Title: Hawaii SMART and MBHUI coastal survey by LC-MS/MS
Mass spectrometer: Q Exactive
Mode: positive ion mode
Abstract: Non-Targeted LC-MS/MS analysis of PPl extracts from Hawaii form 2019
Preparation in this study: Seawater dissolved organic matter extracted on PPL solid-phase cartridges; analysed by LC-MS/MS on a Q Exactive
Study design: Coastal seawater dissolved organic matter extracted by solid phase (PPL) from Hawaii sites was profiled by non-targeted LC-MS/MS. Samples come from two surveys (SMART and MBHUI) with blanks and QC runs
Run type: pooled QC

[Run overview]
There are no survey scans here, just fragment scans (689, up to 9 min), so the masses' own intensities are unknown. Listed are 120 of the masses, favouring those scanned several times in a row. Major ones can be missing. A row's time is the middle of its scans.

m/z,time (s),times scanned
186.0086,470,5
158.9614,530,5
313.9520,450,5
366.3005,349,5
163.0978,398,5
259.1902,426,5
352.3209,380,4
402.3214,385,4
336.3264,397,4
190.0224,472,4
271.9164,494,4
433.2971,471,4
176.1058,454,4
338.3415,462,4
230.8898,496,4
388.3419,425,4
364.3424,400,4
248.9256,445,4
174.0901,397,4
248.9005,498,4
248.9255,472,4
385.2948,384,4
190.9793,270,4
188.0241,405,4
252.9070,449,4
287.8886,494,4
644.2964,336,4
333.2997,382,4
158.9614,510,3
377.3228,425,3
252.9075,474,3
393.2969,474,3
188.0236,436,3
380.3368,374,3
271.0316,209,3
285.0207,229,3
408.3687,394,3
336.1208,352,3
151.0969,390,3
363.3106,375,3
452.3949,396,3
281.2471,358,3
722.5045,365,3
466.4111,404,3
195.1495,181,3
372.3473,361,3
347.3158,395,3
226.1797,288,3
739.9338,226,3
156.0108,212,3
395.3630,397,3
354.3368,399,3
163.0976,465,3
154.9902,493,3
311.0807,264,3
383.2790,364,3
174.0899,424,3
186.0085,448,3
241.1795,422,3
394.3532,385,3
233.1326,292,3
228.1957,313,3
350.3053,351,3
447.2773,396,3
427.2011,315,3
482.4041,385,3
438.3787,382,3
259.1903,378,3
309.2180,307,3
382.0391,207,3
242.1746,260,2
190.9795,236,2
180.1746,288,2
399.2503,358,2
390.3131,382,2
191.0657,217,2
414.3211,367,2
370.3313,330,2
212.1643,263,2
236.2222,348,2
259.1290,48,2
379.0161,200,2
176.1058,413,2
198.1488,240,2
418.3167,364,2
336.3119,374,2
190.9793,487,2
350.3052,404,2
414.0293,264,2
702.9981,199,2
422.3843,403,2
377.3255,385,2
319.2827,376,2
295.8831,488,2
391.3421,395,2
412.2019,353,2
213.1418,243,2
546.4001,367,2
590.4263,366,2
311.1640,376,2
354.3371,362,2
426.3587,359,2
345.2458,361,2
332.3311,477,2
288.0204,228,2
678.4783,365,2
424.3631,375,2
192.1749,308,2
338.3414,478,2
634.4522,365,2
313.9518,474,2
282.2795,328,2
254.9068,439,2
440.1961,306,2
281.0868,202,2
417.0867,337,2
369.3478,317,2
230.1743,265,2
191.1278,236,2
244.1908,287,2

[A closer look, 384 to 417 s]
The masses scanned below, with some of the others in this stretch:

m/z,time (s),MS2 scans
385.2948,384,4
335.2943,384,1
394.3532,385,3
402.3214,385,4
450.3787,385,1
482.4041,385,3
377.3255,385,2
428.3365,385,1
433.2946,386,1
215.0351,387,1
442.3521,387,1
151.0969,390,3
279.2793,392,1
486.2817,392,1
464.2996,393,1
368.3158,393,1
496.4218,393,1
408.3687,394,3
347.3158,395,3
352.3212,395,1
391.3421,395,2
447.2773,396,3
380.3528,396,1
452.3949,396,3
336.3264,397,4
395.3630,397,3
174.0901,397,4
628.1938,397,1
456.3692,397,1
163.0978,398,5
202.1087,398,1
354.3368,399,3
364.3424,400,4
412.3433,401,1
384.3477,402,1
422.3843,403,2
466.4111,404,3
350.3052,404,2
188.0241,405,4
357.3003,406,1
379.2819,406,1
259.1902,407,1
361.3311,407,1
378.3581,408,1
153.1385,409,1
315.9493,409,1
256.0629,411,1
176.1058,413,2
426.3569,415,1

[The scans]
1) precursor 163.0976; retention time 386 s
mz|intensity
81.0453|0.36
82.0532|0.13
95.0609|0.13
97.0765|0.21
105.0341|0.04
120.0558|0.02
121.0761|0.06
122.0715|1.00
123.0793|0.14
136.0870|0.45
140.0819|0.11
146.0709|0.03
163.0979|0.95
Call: The ion is C8H11N4+.
Peaks:
  m/z 81.0453 C4H5N2+ (C4H6N2 lost)
  m/z 95.0609 C5H7N2+ (C3H4N2 lost)
  m/z 97.0765 C5H9N2+ (C3H2N2 lost)
  m/z 121.0761 C7H9N2+ (CH2N2 lost)
  m/z 122.0715 C6H8N3+ (C2H3N lost)
  m/z 123.0793 C6H9N3+•
  m/z 136.0870 C7H10N3+ (HCN lost)
  m/z 163.0979 precursor

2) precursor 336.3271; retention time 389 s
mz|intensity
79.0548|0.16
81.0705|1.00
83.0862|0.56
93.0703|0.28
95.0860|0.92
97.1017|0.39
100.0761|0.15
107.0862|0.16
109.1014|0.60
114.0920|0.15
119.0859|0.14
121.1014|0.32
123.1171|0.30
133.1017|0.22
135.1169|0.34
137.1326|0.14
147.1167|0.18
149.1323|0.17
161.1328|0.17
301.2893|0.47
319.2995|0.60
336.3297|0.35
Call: C22H42NO+; most likely C22H41NO as [M+H]+. No structure assigned.
Peaks:
  m/z 79.0548 C6H7+
  m/z 81.0705 C6H9+
  m/z 83.0862 C6H11+
  m/z 93.0703 C7H9+
  m/z 95.0860 C7H11+
  m/z 97.1017 C7H13+
  m/z 100.0761 C5H10NO+
  m/z 107.0862 C8H11+
  m/z 109.1014 C8H13+
  m/z 114.0920 C6H12NO+
  m/z 119.0859 C9H11+
  m/z 121.1014 C9H13+
  m/z 123.1171 C9H15+
  m/z 133.1017 C10H13+
  m/z 135.1169 C10H15+
  m/z 137.1326 C10H17+ (C12H25NO lost)
  m/z 147.1167 C11H15+
  m/z 149.1323 C11H17+ (C11H25NO lost)
  m/z 161.1328 C12H17+
  m/z 301.2893 C22H37+ (H2O + NH3 lost)
  m/z 319.2995 C22H39O+ (NH3 lost)
  m/z 336.3297 precursor

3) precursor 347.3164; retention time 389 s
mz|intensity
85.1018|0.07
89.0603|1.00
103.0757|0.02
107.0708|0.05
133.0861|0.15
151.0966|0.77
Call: Likely 2-[2-(2-tetradecoxyethoxy)ethoxy]ethanol, CCCCCCCCCCCCCCOCCOCCOCCO or a close isomer (C20H42O4, [M+H]+). Likely class: Organooxygen compounds.
Peaks:
  m/z 85.1018 C6H13+
  m/z 107.0708 C4H11O3+
  m/z 151.0966 C6H15O4+ (C14H28 lost)

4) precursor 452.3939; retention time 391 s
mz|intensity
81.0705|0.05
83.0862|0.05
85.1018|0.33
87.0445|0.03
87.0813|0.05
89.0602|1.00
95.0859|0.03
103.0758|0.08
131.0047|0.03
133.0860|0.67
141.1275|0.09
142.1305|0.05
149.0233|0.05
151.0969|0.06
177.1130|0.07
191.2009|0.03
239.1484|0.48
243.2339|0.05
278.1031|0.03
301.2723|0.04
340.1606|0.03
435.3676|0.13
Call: Likely CCCCCCCCCCCCCCOCCOCCOCCOCCOCCO or a close isomer (C24H50O6, [M+NH4]+). Likely class: Organooxygen compounds.
Peaks:
  m/z 81.0705 C6H9+
  m/z 83.0862 C6H11+
  m/z 85.1018 C6H13+
  m/z 87.0813 C5H11O+
  m/z 103.0758 C5H11O2+
  m/z 141.1275 C9H17O+
  m/z 151.0969 C6H15O4+

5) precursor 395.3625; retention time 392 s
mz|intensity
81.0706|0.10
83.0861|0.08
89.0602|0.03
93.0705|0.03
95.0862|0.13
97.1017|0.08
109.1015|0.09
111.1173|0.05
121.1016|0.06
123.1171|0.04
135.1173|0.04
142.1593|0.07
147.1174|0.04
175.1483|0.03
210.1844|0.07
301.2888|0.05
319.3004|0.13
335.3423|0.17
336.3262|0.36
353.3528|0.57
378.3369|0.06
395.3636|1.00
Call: The ion is C24H47N2O2+.
Peaks:
  m/z 81.0706 C6H9+
  m/z 83.0861 C6H11+
  m/z 93.0705 C7H9+
  m/z 95.0862 C7H11+
  m/z 97.1017 C7H13+
  m/z 109.1015 C8H13+
  m/z 111.1173 C8H15+
  m/z 121.1016 C9H13+
  m/z 123.1171 C9H15+
  m/z 135.1173 C10H15+
  m/z 142.1593 C9H20N+
  m/z 147.1174 C11H15+
  m/z 175.1483 C13H19+
  m/z 301.2888 C22H37+
  m/z 319.3004 C22H39O+ (C2H8N2O lost)
  m/z 335.3423 C22H43N2+ (C2H4O2 lost)
  m/z 336.3262 C22H42NO+ (C2H5NO lost)
  m/z 353.3528 C22H45N2O+ (C2H2O lost)
  m/z 378.3369 C24H44NO2+ (NH3 lost)
  m/z 395.3636 precursor

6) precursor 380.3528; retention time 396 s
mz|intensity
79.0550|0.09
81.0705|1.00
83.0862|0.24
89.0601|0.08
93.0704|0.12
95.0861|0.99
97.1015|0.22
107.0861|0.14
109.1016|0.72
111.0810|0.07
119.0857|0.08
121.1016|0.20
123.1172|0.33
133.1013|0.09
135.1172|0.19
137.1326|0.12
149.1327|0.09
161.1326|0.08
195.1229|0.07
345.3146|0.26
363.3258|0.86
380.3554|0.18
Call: C24H46NO2+; most likely C24H42O2 as [M+NH4]+. No structure assigned.
Peaks:
  m/z 79.0550 C6H7+
  m/z 81.0705 C6H9+
  m/z 83.0862 C6H11+
  m/z 93.0704 C7H9+
  m/z 95.0861 C7H11+
  m/z 97.1015 C7H13+
  m/z 107.0861 C8H11+
  m/z 109.1016 C8H13+
  m/z 111.0810 C7H11O+
  m/z 119.0857 C9H11+
  m/z 121.1016 C9H13+
  m/z 123.1172 C9H15+
  m/z 133.1013 C10H13+
  m/z 135.1172 C10H15+
  m/z 137.1326 C10H17+
  m/z 149.1327 C11H17+
  m/z 161.1326 C12H17+
  m/z 363.3258 C24H43O2+ (NH3 lost)
  m/z 380.3554 precursor

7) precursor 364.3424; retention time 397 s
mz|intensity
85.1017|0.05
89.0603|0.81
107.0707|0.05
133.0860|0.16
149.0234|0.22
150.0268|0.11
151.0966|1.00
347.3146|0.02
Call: Tentatively 2-[2-(2-tetradecoxyethoxy)ethoxy]ethanol, CCCCCCCCCCCCCCOCCOCCOCCO or a related isomer (C20H42O4, [M+NH4]+). Likely class: Organooxygen compounds.
Peaks:
  m/z 85.1017 C6H13+
  m/z 107.0707 C4H11O3+
  m/z 151.0966 C6H15O4+

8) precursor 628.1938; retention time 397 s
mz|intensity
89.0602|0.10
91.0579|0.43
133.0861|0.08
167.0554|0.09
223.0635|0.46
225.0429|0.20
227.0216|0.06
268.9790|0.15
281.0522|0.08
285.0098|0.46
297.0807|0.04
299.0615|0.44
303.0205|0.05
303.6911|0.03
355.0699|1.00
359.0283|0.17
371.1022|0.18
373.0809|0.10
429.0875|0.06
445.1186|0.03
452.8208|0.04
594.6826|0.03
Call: Likely siloxane background ion.

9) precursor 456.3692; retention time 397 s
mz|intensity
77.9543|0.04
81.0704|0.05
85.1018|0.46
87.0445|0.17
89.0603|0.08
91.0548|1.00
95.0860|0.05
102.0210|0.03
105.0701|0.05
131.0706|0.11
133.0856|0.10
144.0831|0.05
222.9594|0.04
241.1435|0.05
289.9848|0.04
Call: Candidate ion formulas, none certain: C26H50NO5+ 0.56. Top candidate: [M+H]+ of C26H49NO5. Assuming C26H50NO5+: peaks explained: 241.1435 C13H21O4+, 131.0706 C6H11O3+, 105.0701 C8H9+, 95.0860 C7H11+, 91.0548 C7H7+, 87.0445 C4H7O2+, 85.1018 C6H13+, 81.0704 C6H9+.

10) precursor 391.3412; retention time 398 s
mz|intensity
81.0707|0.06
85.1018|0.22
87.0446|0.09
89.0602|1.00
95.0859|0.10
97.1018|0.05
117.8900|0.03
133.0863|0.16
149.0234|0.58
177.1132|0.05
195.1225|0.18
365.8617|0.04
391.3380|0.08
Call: Tentatively 2-[2-[2-(2-tetradecoxyethoxy)ethoxy]ethoxy]ethanol, CCCCCCCCCCCCCCOCCOCCOCCOCCO or a related isomer (C22H46O5, [M+H]+). Likely class: Organooxygen compounds.
Peaks:
  m/z 81.0707 C6H9+
  m/z 85.1018 C6H13+
  m/z 87.0446 C4H7O2+
  m/z 95.0859 C7H11+
  m/z 97.1018 C7H13+
  m/z 195.1225 C8H19O5+ (C14H28 lost)

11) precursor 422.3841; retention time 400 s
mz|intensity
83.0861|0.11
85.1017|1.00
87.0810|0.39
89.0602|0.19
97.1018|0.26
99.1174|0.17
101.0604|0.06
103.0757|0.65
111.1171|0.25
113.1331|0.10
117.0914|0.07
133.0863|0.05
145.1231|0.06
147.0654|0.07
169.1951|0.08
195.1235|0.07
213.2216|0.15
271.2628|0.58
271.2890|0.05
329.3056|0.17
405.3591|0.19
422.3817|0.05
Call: C23H52NO5+; most likely C23H48O5 as [M+NH4]+. No structure assigned. Likely class: Organooxygen compounds.
Candidates for C23H48O5 [M+NH4]+, with the chance of each:
  0.17 CCCCCCCCCCCCOCCOCC(C)OCC(C)OCC(C)O (in silico)
  0.83 something else
Peaks:
  m/z 83.0861 C6H11+
  m/z 85.1017 C6H13+
  m/z 87.0810 C5H11O+
  m/z 97.1018 C7H13+
  m/z 99.1174 C7H15+
  m/z 101.0604 C5H9O2+
  m/z 103.0757 C5H11O2+
  m/z 111.1171 C8H15+
  m/z 113.1331 C8H17+
  m/z 117.0914 C6H13O2+
  m/z 145.1231 C8H17O2+
  m/z 147.0654 C6H11O4+
  m/z 169.1951 C12H25+
  m/z 195.1235 C8H19O5+
  m/z 213.2216 C14H29O+
  m/z 329.3056 C20H41O3+
  m/z 405.3591 C23H49O5+ (NH3 lost)
  m/z 422.3817 precursor

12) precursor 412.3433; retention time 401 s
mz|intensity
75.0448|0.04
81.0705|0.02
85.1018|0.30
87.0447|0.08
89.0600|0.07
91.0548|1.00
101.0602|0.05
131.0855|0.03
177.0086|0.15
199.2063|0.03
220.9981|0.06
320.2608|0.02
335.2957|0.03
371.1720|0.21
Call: Small ions: 91.0548 C7H7+, 89.0600 C4H9O2+, 87.0447 C4H7O2+, 85.1018 C6H13+. Commonly read as 91.0548 (benzyl or tropylium), though other structures fit.

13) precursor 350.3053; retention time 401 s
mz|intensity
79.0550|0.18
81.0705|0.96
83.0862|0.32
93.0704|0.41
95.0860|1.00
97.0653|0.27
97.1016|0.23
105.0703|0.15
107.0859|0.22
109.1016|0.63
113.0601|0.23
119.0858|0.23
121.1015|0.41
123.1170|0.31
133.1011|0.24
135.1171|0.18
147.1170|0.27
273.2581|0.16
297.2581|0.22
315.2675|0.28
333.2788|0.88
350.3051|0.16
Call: The ion is C22H40NO2+.
Peaks:
  m/z 79.0550 C6H7+
  m/z 81.0705 C6H9+
  m/z 83.0862 C6H11+
  m/z 93.0704 C7H9+
  m/z 95.0860 C7H11+
  m/z 97.0653 C6H9O+
  m/z 97.1016 C7H13+
  m/z 105.0703 C8H9+
  m/z 107.0859 C8H11+
  m/z 109.1016 C8H13+
  m/z 113.0601 C6H9O2+
  m/z 119.0858 C9H11+
  m/z 121.1015 C9H13+
  m/z 123.1170 C9H15+
  m/z 133.1011 C10H13+
  m/z 135.1171 C10H15+
  m/z 147.1170 C11H15+
  m/z 273.2581 C20H33+ (C2H7NO2 lost)
  m/z 297.2581 C22H33+ (2 H2O + NH3 lost)
  m/z 333.2788 C22H37O2+ (NH3 lost)
  m/z 350.3051 precursor

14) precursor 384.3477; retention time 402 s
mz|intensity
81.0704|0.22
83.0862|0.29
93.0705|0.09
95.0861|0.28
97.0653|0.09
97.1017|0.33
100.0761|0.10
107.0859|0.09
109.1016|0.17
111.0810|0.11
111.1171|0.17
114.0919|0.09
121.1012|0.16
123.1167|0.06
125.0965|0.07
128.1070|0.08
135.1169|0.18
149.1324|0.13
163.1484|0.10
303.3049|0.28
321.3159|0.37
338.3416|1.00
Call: C23H46NO3+; most likely C23H45NO3 as [M+H]+. No structure assigned.
Candidates for C23H45NO3 [M+H]+, with the chance of each:
  0.14 23-amino-23-oxotricosanoic acid, NC(=O)CCCCCCCCCCCCCCCCCCCCCC(=O)O
  0.86 something else
Peaks:
  m/z 81.0704 C6H9+
  m/z 83.0862 C6H11+
  m/z 93.0705 C7H9+
  m/z 95.0861 C7H11+
  m/z 97.0653 C6H9O+
  m/z 97.1017 C7H13+
  m/z 100.0761 C5H10NO+
  m/z 107.0859 C8H11+
  m/z 109.1016 C8H13+
  m/z 111.0810 C7H11O+
  m/z 111.1171 C8H15+
  m/z 114.0919 C6H12NO+
  m/z 121.1012 C9H13+
  m/z 123.1167 C9H15+
  m/z 125.0965 C8H13O+
  m/z 128.1070 C7H14NO+
  m/z 135.1169 C10H15+
  m/z 149.1324 C11H17+
  m/z 163.1484 C12H19+
  m/z 303.3049 C22H39+
  m/z 321.3159 C22H41O+ (CH5NO2 lost)
  m/z 338.3416 C22H44NO+ (CH2O2 lost)

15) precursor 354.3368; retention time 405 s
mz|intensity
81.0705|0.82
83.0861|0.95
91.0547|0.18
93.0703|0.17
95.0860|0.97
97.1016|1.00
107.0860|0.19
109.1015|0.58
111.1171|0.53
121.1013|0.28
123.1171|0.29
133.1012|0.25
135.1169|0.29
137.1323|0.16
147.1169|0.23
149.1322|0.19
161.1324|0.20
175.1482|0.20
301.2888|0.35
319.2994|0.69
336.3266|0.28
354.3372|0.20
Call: The ion is C22H44NO2+.
Peaks:
  m/z 81.0705 C6H9+
  m/z 83.0861 C6H11+
  m/z 91.0547 C7H7+
  m/z 93.0703 C7H9+
  m/z 95.0860 C7H11+
  m/z 97.1016 C7H13+
  m/z 107.0860 C8H11+
  m/z 109.1015 C8H13+
  m/z 111.1171 C8H15+
  m/z 121.1013 C9H13+
  m/z 123.1171 C9H15+
  m/z 133.1012 C10H13+
  m/z 135.1169 C10H15+
  m/z 137.1323 C10H17+
  m/z 147.1169 C11H15+
  m/z 149.1322 C11H17+
  m/z 161.1324 C12H17+
  m/z 175.1482 C13H19+
  m/z 336.3266 C22H42NO+ (H2O lost)
  m/z 354.3372 precursor

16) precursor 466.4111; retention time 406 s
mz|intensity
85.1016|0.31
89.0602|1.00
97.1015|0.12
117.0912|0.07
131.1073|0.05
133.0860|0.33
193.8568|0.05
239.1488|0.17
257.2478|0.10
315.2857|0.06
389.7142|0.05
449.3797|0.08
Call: Tentatively CCCCCCCCCCCCCCCOCCOCCOCCOCCOCCO or a related isomer (C25H52O6, [M+NH4]+). Likely class: Organooxygen compounds.
Peaks:
  m/z 85.1016 C6H13+
  m/z 97.1015 C7H13+
  m/z 117.0912 C6H13O2+
  m/z 131.1073 C7H15O2+
  m/z 239.1488 C10H23O6+

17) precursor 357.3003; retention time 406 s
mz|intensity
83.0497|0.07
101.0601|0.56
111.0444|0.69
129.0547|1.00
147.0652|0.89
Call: C21H41O4+; most likely C21H40O4 as [M+H]+. No structure assigned. Likely class: Fatty Acyls.
Peaks:
  m/z 83.0497 C5H7O+
  m/z 101.0601 C5H9O2+
  m/z 111.0444 C6H7O2+
  m/z 129.0547 C6H9O3+
  m/z 147.0652 C6H11O4+

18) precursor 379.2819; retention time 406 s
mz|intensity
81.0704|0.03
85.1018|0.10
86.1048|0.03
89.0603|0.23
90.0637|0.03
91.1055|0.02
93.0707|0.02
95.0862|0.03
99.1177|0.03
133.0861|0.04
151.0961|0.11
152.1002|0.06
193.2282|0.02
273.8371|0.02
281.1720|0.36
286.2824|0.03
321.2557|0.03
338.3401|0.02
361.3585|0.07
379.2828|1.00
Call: Elutes with scan 17, and the two masses fit one molecule, C21H40O4, as [M+H]+ there and [M+Na]+ here. That would make the ion C21H40NaO4+.

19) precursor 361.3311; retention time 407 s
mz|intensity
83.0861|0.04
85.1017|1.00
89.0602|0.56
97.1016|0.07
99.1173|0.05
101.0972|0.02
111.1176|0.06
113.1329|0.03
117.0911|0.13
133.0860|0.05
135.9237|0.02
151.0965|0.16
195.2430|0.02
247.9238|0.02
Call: Likely 2-[2-(2-pentadecoxyethoxy)ethoxy]ethanol, CCCCCCCCCCCCCCCOCCOCCOCCO or a close isomer (C21H44O4, [M+H]+). Likely class: Organooxygen compounds.
Peaks:
  m/z 83.0861 C6H11+
  m/z 85.1017 C6H13+
  m/z 97.1016 C7H13+
  m/z 99.1173 C7H15+
  m/z 111.1176 C8H15+
  m/z 117.0911 C6H13O2+
  m/z 151.0965 C6H15O4+

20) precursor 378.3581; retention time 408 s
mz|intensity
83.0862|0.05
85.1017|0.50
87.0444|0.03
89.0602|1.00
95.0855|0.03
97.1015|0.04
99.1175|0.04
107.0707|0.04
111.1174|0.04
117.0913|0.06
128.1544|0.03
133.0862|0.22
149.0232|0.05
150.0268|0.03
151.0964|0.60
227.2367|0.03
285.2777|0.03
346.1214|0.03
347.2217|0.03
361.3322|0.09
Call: Elutes with scan 19, and the two masses fit one molecule, C21H44O4, as [M+H]+ there and [M+NH4]+ here. Tentatively 2-[2-(2-pentadecoxyethoxy)ethoxy]ethanol, CCCCCCCCCCCCCCCOCCOCCOCCO or a related isomer (C21H44O4, [M+NH4]+). Likely class: Organooxygen compounds.
Peaks:
  m/z 83.0862 C6H11+
  m/z 85.1017 C6H13+
  m/z 97.1015 C7H13+
  m/z 99.1175 C7H15+
  m/z 117.0913 C6H13O2+
  m/z 151.0964 C6H15O4+
  m/z 361.3322 C21H45O4+ (NH3 lost)

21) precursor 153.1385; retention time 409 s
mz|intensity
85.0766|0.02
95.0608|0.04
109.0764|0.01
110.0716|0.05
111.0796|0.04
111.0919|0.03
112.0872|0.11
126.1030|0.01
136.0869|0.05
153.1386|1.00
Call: Ion formula probably C9H17N2+. This spectrum alone may not be enough to confirm it.

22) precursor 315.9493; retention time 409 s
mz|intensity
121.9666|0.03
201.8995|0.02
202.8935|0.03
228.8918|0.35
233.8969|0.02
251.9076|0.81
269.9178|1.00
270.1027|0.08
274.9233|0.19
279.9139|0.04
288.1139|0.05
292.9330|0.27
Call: Likely inorganic or metal-containing ion.

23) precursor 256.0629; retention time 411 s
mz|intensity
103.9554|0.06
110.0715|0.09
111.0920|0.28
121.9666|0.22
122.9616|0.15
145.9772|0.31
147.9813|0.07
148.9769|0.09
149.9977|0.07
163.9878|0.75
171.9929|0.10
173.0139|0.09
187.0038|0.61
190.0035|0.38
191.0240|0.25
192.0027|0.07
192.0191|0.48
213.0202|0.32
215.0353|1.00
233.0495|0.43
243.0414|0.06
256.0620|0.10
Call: Likely iron adduct ion: FeC8H16N4O2+.

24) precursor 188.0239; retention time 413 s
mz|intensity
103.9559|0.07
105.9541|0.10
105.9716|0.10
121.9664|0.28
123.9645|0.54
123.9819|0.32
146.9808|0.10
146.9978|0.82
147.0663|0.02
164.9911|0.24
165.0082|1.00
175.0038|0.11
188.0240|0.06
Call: Likely iron adduct ion: FeC5H12N2O2+.

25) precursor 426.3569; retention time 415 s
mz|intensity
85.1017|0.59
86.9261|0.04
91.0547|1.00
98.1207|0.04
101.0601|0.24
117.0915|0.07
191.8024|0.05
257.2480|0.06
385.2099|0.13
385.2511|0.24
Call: Ion formula probably C25H48NO4+.
Peaks:
  m/z 85.1017 C6H13+
  m/z 91.0547 C7H7+
  m/z 101.0601 C5H9O2+
  m/z 117.0915 C6H13O2+
  m/z 257.2480 C16H33O2+ (C9H15NO2 lost)

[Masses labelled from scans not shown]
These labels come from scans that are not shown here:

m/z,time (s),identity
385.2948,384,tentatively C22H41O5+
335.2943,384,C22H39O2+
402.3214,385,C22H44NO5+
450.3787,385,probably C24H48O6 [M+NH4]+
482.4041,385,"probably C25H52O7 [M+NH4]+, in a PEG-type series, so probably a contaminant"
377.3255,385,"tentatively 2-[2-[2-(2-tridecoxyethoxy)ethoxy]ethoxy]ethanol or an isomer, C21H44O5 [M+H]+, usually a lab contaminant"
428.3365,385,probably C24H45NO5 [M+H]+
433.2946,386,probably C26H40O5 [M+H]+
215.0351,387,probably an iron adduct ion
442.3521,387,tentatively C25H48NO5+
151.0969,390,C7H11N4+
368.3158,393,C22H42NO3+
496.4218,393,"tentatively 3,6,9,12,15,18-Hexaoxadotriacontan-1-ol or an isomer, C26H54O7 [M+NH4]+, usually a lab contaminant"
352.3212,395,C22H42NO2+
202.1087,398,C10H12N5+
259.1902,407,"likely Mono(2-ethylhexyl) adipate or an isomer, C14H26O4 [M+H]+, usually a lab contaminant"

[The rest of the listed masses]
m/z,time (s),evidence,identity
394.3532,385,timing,"probably [M+NH4]+ of the molecule that gives 377.3255 (C21H44O5), usually a lab contaminant"
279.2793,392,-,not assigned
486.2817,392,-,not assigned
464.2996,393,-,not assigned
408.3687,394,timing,"probably [M+NH4]+ of the molecule that gives 391.3421 (C22H46O5), usually a lab contaminant"
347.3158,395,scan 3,"likely 2-[2-(2-tetradecoxyethoxy)ethoxy]ethanol or an isomer, C20H42O4 [M+H]+, usually a lab contaminant"
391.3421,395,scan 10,"tentatively 2-[2-[2-(2-tetradecoxyethoxy)ethoxy]ethoxy]ethanol or an isomer, C22H46O5 [M+H]+, usually a lab contaminant"
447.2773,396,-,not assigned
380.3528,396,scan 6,probably C24H42O2 [M+NH4]+
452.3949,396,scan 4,"likely CCCCCCCCCCCCCCOCCOCCOCCOCCOCCO or an isomer, C24H50O6 [M+NH4]+, usually a lab contaminant"
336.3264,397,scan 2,probably C22H41NO [M+H]+
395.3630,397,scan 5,C24H47N2O2+
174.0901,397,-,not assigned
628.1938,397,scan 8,probably a siloxane background ion
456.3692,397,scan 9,not assigned
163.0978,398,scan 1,C8H11N4+
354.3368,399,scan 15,C22H44NO2+
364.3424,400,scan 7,"tentatively 2-[2-(2-tetradecoxyethoxy)ethoxy]ethanol or an isomer, C20H42O4 [M+NH4]+, usually a lab contaminant"
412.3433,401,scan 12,not assigned
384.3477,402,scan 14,probably C23H45NO3 [M+H]+
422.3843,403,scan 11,probably C23H48O5 [M+NH4]+
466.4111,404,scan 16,"tentatively CCCCCCCCCCCCCCCOCCOCCOCCOCCOCCO or an isomer, C25H52O6 [M+NH4]+, usually a lab contaminant"
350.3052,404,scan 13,C22H40NO2+
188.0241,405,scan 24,probably an iron adduct ion
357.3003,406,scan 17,probably C21H40O4 [M+H]+
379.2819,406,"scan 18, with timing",probably [M+Na]+ of the molecule that gives 357.3003 (C21H40O4)
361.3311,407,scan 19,"likely 2-[2-(2-pentadecoxyethoxy)ethoxy]ethanol or an isomer, C21H44O4 [M+H]+, usually a lab contaminant"
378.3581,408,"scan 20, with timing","probably [M+NH4]+ of the molecule that gives 361.3311 (likely 2-[2-(2-pentadecoxyethoxy)ethoxy]ethanol or an isomer), usually a lab contaminant"
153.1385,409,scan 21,tentatively C9H17N2+
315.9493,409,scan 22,probably an inorganic or metal-containing ion
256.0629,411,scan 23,probably an iron adduct ion
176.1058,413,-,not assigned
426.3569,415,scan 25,tentatively C25H48NO4+

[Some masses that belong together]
- At 385 s, 2 masses probably come from one molecule, tentatively 2-[2-[2-(2-tridecoxyethoxy)ethoxy]ethoxy]ethanol or an isomer (C21H44O5), usually a lab contaminant: 377.3255 [M+H]+ and 394.3532 [M+NH4]+.
- At 395 s, 2 masses probably come from one molecule, tentatively 2-[2-[2-(2-tetradecoxyethoxy)ethoxy]ethoxy]ethanol or an isomer (C22H46O5), usually a lab contaminant: 391.3421 [M+H]+ and 408.3687 [M+NH4]+.
- At 406 s, 2 masses probably come from one molecule, C21H40O4: 357.3003 [M+H]+ and 379.2819 [M+Na]+.
- At 407 s, 2 masses probably come from one molecule, likely 2-[2-(2-pentadecoxyethoxy)ethoxy]ethanol or an isomer (C21H44O4), usually a lab contaminant: 361.3311 [M+H]+ and 378.3581 [M+NH4]+.